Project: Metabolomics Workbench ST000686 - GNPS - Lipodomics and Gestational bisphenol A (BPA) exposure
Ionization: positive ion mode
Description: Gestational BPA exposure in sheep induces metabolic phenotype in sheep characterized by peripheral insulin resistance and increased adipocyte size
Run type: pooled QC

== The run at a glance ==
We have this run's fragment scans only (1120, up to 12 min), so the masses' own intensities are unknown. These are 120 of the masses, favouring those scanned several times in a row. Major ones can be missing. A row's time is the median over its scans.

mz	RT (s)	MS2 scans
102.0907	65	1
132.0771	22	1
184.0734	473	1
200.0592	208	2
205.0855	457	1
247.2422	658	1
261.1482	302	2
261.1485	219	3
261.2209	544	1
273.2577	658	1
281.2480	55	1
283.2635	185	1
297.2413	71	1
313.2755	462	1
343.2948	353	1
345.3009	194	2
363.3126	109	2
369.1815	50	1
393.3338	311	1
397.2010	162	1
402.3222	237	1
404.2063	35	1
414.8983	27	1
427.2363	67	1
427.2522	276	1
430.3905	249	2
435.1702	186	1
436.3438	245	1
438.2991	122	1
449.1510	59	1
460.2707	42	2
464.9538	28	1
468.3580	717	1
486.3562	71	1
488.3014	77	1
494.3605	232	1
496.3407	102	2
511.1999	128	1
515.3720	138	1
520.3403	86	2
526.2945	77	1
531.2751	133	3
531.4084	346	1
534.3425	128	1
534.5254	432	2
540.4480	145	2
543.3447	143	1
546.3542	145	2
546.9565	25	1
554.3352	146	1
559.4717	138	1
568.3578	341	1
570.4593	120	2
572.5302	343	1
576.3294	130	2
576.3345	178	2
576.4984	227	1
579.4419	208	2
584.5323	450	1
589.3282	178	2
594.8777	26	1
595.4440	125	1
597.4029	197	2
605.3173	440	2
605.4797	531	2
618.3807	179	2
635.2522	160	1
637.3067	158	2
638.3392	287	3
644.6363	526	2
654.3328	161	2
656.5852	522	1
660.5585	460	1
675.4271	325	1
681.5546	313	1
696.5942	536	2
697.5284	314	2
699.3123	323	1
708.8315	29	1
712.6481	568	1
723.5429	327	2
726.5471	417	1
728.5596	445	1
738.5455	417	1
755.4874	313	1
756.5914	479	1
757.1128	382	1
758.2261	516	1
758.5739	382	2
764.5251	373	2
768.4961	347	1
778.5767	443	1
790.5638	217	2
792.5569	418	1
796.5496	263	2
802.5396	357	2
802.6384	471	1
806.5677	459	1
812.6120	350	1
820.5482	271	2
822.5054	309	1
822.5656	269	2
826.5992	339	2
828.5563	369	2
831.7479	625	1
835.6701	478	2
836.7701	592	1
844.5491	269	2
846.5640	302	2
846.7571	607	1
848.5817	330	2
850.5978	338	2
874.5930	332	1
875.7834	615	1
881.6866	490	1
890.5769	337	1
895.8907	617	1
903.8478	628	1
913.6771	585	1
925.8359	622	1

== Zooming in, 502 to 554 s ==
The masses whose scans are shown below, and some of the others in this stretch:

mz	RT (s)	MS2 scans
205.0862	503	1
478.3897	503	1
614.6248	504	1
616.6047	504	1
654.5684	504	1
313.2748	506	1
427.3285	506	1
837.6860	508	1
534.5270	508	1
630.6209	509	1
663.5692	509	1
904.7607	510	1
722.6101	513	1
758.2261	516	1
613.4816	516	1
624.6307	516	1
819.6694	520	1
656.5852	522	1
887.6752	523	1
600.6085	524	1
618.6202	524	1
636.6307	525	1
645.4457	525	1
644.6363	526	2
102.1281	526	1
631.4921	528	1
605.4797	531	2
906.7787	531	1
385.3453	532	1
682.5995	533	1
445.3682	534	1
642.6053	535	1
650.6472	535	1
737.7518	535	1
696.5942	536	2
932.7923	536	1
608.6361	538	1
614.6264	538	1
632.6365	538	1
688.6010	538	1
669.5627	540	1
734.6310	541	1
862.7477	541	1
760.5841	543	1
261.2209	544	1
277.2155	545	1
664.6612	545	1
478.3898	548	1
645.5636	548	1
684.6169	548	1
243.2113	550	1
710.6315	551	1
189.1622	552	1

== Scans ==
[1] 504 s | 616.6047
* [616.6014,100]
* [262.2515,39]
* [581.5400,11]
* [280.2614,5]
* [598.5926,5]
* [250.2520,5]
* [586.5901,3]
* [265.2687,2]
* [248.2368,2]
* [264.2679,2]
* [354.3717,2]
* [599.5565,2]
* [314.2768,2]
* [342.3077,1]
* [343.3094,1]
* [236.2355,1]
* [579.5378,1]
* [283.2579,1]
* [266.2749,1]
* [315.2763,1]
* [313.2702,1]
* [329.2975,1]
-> Likely the lipid Cer 41:2;O2 (C41H79NO3, [M+H-H2O]+). Estimated probability 0.82.
Peak formulas, by exact mass:
- 248.2368: C17H30N+
- 250.2520: C17H32N+
- 262.2515: C18H32N+
- 264.2679: C18H34N+
- 280.2614: C18H34NO+
- 354.3717: C23H48NO+
- 586.5901: C40H76NO+ (loss of CH2O)
- 598.5926: C41H76NO+ (loss of H2O)
- 616.6014: precursor

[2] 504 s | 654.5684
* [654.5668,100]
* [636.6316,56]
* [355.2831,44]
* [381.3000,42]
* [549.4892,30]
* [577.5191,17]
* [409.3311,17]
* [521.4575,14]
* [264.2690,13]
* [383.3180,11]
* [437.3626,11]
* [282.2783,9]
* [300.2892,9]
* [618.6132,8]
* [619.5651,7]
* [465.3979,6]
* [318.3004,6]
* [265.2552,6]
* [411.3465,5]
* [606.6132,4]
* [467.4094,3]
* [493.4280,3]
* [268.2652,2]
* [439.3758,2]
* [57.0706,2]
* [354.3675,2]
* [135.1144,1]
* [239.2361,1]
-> Tentative composition C39H76NO6+. Estimated probability 0.83.
Peak formulas, by exact mass:
- 264.2690: C18H34N+
- 282.2783: C18H36NO+
- 300.2892: C18H38NO2+
- 318.3004: C18H40NO3+
- 355.2831: C21H39O4+
- 381.3000: C23H41O4+
- 409.3311: C25H45O4+
- 411.3465: C25H47O4+
- 437.3626: C27H49O4+
- 467.4094: C29H55O4+
- 521.4575: C33H61O4+
- 577.5191: C37H69O4+ (loss of C2H7NO2)
- 654.5668: precursor

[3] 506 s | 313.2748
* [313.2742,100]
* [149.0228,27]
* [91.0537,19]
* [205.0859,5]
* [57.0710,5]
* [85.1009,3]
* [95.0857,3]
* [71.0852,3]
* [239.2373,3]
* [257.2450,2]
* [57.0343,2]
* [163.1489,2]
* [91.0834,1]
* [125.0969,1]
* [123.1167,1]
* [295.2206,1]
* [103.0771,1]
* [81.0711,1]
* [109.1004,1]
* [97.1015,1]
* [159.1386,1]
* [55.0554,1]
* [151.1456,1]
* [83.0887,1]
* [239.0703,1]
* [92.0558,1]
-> Ion formula C19H37O3+; adduct and structure open.

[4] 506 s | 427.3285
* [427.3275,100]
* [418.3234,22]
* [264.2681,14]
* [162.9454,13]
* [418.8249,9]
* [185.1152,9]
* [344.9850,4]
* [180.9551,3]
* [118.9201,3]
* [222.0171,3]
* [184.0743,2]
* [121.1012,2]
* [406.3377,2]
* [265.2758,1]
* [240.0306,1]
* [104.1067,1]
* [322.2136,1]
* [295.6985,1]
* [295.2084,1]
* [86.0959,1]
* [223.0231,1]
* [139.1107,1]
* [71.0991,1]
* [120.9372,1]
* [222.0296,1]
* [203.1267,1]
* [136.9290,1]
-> Low-mass fragments fit 121.1012 C9H13+, 104.1067 C5H14NO+. No confident formula. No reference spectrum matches.

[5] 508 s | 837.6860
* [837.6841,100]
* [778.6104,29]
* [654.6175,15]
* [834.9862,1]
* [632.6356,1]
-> Likely the lipid SM 42:1;O2 (C47H95N2O6P, [M+Na]+). Estimated probability 0.84.
Peak formulas, by exact mass:
- 778.6104: C44H86NNaO6P+ (loss of C3H9N)
- 837.6841: precursor

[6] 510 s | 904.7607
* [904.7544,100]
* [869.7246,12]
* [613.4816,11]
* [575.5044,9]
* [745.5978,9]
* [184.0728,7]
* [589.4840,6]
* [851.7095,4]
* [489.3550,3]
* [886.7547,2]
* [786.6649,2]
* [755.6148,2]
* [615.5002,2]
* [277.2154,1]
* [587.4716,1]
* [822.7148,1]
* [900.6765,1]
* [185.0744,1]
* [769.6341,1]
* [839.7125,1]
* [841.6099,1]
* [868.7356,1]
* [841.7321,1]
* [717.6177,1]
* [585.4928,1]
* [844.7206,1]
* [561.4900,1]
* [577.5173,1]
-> No confident formula. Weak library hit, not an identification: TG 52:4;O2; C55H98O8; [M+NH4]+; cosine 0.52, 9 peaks.

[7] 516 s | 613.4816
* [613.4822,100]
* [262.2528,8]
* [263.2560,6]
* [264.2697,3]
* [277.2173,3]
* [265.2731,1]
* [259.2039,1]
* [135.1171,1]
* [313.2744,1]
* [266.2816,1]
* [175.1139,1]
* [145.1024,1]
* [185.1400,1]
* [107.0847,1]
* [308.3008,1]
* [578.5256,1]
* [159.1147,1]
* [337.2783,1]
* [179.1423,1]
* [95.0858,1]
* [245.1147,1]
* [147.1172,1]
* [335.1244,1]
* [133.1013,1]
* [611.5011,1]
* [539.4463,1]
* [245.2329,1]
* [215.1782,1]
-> Low-mass fragments fit 147.1172 C11H15+, 135.1171 C10H15+, 133.1013 C10H13+, 107.0847 C8H11+, 95.0858 C7H11+. No confident formula. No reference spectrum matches.

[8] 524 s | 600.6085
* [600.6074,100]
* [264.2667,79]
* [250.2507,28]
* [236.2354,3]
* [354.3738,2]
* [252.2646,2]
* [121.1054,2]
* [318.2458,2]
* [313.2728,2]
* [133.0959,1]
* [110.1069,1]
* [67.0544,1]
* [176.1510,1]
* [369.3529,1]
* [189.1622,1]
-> Tentatively the lipid Cer 41:1;O2 (C41H81NO3, [M+H-2H2O]+). This ion alone may not settle the call. Estimated probability 0.55.
Peak formulas, by exact mass:
- 236.2354: C16H30N+
- 250.2507: C17H32N+
- 264.2667: C18H34N+
- 600.6074: precursor

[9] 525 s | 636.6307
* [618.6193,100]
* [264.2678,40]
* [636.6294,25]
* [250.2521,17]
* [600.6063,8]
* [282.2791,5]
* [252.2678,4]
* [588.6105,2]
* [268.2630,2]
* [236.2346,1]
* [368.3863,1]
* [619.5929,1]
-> Comes out with scan 8, and the two masses fit one molecule, C41H81NO3, as [M+H-2H2O]+ there and [M+H]+ here. Lipid: Cer 41:1;O2 (C41H81NO3, [M+H]+).
Peak formulas, by exact mass:
- 250.2521: C17H32N+
- 264.2678: C18H34N+
- 282.2791: C18H36NO+
- 600.6063: C41H78NO+ (loss of 2 H2O)
- 618.6193: C41H80NO2+ (loss of H2O)
- 636.6294: precursor

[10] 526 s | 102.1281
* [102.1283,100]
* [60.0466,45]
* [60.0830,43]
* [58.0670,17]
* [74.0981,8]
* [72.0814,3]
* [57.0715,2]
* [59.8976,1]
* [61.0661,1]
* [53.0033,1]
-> Tentative composition C6H16N+.

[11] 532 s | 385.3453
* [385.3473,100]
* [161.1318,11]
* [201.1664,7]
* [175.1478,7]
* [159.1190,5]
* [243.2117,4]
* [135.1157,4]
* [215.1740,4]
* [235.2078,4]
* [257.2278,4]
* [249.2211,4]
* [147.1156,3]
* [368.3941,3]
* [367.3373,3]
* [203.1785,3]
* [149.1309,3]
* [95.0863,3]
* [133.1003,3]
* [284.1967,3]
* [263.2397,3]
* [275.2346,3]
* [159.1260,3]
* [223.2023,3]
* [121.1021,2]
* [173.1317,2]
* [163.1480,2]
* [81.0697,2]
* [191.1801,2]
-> Tentative composition C27H45O+. Estimated probability 0.56.
Peak formulas, by exact mass:
- 81.0697: C6H9+
- 95.0863: C7H11+
- 133.1003: C10H13+
- 135.1157: C10H15+
- 147.1156: C11H15+
- 161.1318: C12H17+
- 163.1480: C12H19+
- 173.1317: C13H17+
- 175.1478: C13H19+
- 191.1801: C14H23+
- 203.1785: C15H23+
- 243.2117: C18H27+
- 249.2211: C17H29O+
- 275.2346: C19H31O+
- 367.3373: C27H43+ (loss of H2O)
- 385.3473: precursor

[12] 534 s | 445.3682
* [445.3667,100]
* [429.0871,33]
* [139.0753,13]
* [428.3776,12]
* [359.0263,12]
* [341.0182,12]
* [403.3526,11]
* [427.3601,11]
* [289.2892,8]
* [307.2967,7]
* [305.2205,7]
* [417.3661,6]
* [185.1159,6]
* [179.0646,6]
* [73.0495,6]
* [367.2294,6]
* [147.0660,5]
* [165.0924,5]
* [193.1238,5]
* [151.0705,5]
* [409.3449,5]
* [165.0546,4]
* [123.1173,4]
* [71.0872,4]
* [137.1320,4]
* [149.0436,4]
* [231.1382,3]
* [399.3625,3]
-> Tentative composition C29H49O3+.

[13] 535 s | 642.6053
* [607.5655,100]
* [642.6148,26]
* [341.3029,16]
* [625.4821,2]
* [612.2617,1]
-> Tentative composition C39H80NO5+.
Peak formulas, by exact mass:
- 341.3029: C21H41O3+
- 607.5655: C39H75O4+ (loss of H2O + NH3)

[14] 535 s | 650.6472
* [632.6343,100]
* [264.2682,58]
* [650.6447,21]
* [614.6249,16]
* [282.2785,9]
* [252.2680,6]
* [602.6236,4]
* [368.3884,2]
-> Fragments are those of a ceramide. Mass fits Cer 18:1;O2/24:0, C42H83NO3, as [M+H]+.
Peak formulas, by exact mass:
- 252.2680: C17H34N+
- 264.2682: C18H34N+
- 282.2785: C18H36NO+
- 614.6249: C42H80NO+ (loss of 2 H2O)
- 632.6343: C42H82NO2+ (loss of H2O)
- 650.6447: precursor

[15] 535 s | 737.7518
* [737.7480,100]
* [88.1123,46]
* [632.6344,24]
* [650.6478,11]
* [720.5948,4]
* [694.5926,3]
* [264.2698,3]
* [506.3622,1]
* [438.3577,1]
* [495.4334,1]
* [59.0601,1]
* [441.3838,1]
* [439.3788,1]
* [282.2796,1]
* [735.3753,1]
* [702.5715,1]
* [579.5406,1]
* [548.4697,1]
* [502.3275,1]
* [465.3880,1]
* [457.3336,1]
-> Low-mass fragments fit 88.1123 C5H14N+. Formula candidates: C47H97N2O3+ 0.34. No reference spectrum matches.

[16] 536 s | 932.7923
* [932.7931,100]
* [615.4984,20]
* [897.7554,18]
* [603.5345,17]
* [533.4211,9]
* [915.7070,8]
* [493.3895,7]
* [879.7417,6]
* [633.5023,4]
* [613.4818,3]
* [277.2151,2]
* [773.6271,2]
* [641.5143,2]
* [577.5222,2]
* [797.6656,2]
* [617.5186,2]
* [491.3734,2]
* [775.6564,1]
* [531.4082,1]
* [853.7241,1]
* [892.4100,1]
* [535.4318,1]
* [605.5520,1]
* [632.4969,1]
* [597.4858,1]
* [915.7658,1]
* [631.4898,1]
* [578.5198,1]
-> Tentative composition C57H106NO8+.
Peak formulas, by exact mass:
- 277.2151: C18H29O2+
- 491.3734: C30H51O5+
- 493.3895: C30H53O5+
- 533.4211: C33H57O5+
- 535.4318: C33H59O5+
- 603.5345: C39H71O4+
- 605.5520: C39H73O4+
- 615.4984: C39H67O5+
- 631.4898: C39H67O6+
- 773.6271: C48H85O7+
- 853.7241: C55H97O6+
- 879.7417: C57H99O6+ (loss of 2 H2O + NH3)
- 897.7554: C57H101O7+ (loss of H2O + NH3)
- 915.7658: C57H103O8+ (loss of NH3)
- 932.7931: precursor

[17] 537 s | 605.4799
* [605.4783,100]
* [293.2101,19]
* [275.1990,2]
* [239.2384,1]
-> Tentative composition C37H65O6+. Estimated probability 0.75.
Peak formulas, by exact mass:
- 275.1990: C18H27O2+
- 293.2101: C18H29O3+
- 605.4783: precursor

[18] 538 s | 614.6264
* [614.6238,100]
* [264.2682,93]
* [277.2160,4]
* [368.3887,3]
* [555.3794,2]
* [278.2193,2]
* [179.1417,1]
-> Appears at about the same time as scan 14, and together they fit one molecule, C42H83NO3, as [M+H]+ there and [M+H-2H2O]+ here. So this ion is probably C42H80NO+.
Peak formulas, by exact mass:
- 264.2682: C18H34N+
- 614.6238: precursor

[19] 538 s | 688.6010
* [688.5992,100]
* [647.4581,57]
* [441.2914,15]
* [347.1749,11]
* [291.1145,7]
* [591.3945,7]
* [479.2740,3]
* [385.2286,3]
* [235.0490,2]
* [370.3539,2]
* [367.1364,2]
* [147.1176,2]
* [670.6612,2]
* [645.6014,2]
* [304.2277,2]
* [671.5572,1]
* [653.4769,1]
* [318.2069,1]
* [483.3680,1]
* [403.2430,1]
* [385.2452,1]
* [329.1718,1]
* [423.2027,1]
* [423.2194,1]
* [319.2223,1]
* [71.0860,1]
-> Elutes with scan 14, and the two masses fit one molecule, C42H83NO3, as [M+H]+ there and [M+K]+ here. That would make the ion C42H83KNO3+.

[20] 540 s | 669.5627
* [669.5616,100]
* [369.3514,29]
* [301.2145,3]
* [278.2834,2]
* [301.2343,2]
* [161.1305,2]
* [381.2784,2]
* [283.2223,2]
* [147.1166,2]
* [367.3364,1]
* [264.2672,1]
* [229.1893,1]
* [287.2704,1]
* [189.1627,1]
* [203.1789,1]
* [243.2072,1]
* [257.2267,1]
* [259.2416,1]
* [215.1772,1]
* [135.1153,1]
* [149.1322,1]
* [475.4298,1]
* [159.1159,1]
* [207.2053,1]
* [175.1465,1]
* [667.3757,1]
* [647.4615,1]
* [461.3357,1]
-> Likely formula C47H72O2 ([M+H]+, ion C47H73O2+). Estimated probability 0.76.
Chance of each structure for C47H72O2 [M+H]+:
- CC(C=CC1=C(C)CCCC1(C)C)=CC=CC(C)=CC(=O)OC1CCC2(C)C(=CCC3C2CCC2(C)C(C(C)CCCC(C)C)CCC32)C1, p=0.22
- CC(C=CC1=C(C)CCCC1(C)C)=CC=CC(C)=CC(=O)OC1CCC2(C)C(=CCC3C4CC(C(C)CCCC(C)C)CC4(C)CCC32)C1, p=0.11
- other, p=0.67
Peak formulas, by exact mass:
- 147.1166: C11H15+
- 301.2145: C20H29O2+
- 367.3364: C27H43+
- 369.3514: C27H45+
- 381.2784: C26H37O2+
- 669.5616: precursor

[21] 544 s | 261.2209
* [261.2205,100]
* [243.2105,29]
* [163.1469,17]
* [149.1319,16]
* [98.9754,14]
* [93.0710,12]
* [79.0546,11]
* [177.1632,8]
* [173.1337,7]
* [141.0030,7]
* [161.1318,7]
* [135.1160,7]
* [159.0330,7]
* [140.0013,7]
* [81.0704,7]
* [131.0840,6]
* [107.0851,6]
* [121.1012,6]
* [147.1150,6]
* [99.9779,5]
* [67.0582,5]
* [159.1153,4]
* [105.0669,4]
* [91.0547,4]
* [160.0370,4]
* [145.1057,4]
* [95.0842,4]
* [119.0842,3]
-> Tentatively the lipid FA 18:3 (C18H30O2, [M+H-H2O]+). Estimated probability 0.58.
Peak formulas, by exact mass:
- 79.0546: C6H7+
- 81.0704: C6H9+
- 91.0547: C7H7+
- 95.0842: C7H11+
- 107.0851: C8H11+
- 119.0842: C9H11+
- 121.1012: C9H13+
- 135.1160: C10H15+
- 149.1319: C11H17+
- 161.1318: C12H17+
- 163.1469: C12H19+ (loss of C6H10O)
- 177.1632: C13H21+ (loss of C5H8O)
- 243.2105: C18H27+ (loss of H2O)
- 261.2205: precursor

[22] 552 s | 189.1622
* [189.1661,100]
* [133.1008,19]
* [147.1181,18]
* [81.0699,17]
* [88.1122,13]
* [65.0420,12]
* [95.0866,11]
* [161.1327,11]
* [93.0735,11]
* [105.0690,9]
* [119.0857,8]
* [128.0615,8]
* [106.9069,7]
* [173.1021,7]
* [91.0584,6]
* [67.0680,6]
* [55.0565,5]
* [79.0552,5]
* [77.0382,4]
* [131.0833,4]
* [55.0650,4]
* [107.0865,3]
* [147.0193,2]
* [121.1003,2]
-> Possibly a dimer of the ion at 95.0866. Low-mass fragments fit 161.1327 C12H17+, 133.1008 C10H13+, 121.1003 C9H13+, 119.0857 C9H11+, 81.0699 C6H9+, 77.0382 C6H5+. No confident formula. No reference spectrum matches.

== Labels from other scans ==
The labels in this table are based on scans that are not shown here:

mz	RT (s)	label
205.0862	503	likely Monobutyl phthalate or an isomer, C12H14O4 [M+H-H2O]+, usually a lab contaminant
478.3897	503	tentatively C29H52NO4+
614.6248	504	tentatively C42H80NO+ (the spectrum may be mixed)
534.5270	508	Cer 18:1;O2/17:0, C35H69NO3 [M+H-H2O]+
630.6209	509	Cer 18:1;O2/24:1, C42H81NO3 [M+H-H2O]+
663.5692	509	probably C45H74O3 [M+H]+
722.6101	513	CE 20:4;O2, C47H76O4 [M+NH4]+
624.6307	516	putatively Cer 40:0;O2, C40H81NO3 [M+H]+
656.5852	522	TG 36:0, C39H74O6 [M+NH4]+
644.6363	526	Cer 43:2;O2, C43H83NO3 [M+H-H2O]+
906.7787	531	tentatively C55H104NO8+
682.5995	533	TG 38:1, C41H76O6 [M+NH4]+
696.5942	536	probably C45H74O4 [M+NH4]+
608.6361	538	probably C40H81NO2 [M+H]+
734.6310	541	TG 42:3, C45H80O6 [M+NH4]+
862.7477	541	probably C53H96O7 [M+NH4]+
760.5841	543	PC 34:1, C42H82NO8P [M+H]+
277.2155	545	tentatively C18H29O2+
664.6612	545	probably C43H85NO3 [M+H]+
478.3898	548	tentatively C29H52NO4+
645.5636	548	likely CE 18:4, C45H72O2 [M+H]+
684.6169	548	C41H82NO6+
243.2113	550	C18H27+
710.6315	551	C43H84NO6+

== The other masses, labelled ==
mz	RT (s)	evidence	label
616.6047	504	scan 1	likely Cer 41:2;O2, C41H79NO3 [M+H-H2O]+
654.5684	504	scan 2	tentatively C39H76NO6+
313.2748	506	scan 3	probably C19H37O3+
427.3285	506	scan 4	not assigned
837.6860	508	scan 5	likely SM 42:1;O2, C47H95N2O6P [M+Na]+
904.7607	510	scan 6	not assigned
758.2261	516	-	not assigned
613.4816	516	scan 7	not assigned
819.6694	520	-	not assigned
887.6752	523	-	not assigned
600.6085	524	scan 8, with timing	probably [M+H-2H2O]+ of the molecule that gives 636.6307 (Cer 41:1;O2)
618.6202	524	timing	probably [M+H-H2O]+ of the molecule that gives 636.6307 (Cer 41:1;O2)
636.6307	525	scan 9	Cer 41:1;O2, C41H81NO3 [M+H]+
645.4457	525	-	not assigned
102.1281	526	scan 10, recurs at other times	tentatively C6H16N+ (perhaps background, or a peak's tail)
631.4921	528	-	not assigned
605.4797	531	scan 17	tentatively C37H65O6+
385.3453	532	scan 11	tentatively C27H45O+
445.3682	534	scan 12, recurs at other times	tentatively C29H49O3+ (perhaps background, or a peak's tail)
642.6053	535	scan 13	tentatively C39H80NO5+
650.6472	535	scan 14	Cer 18:1;O2/24:0, C42H83NO3 [M+H]+
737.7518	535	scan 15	not assigned
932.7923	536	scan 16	tentatively C57H106NO8+
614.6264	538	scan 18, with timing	probably [M+H-2H2O]+ of the molecule that gives 650.6472 (Cer 18:1;O2/24:0)
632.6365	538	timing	probably [M+H-H2O]+ of the molecule that gives 650.6472 (Cer 18:1;O2/24:0)
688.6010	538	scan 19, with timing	probably [M+K]+ of the molecule that gives 650.6472 (Cer 18:1;O2/24:0)
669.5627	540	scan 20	probably C47H72O2 [M+H]+
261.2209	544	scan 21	tentatively FA 18:3, C18H30O2 [M+H-H2O]+
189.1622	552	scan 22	not assigned

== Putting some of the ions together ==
- At 525 s, 3 masses probably come from one molecule, Cer 41:1;O2 (C41H81NO3): 636.6307 [M+H]+, 618.6202 [M+H-H2O]+ and 600.6085 [M+H-2H2O]+.
- At 535 s, 4 masses probably come from one molecule, Cer 18:1;O2/24:0 (C42H83NO3): 650.6472 [M+H]+, 688.6010 [M+K]+, 632.6365 [M+H-H2O]+ and 614.6264 [M+H-2H2O]+.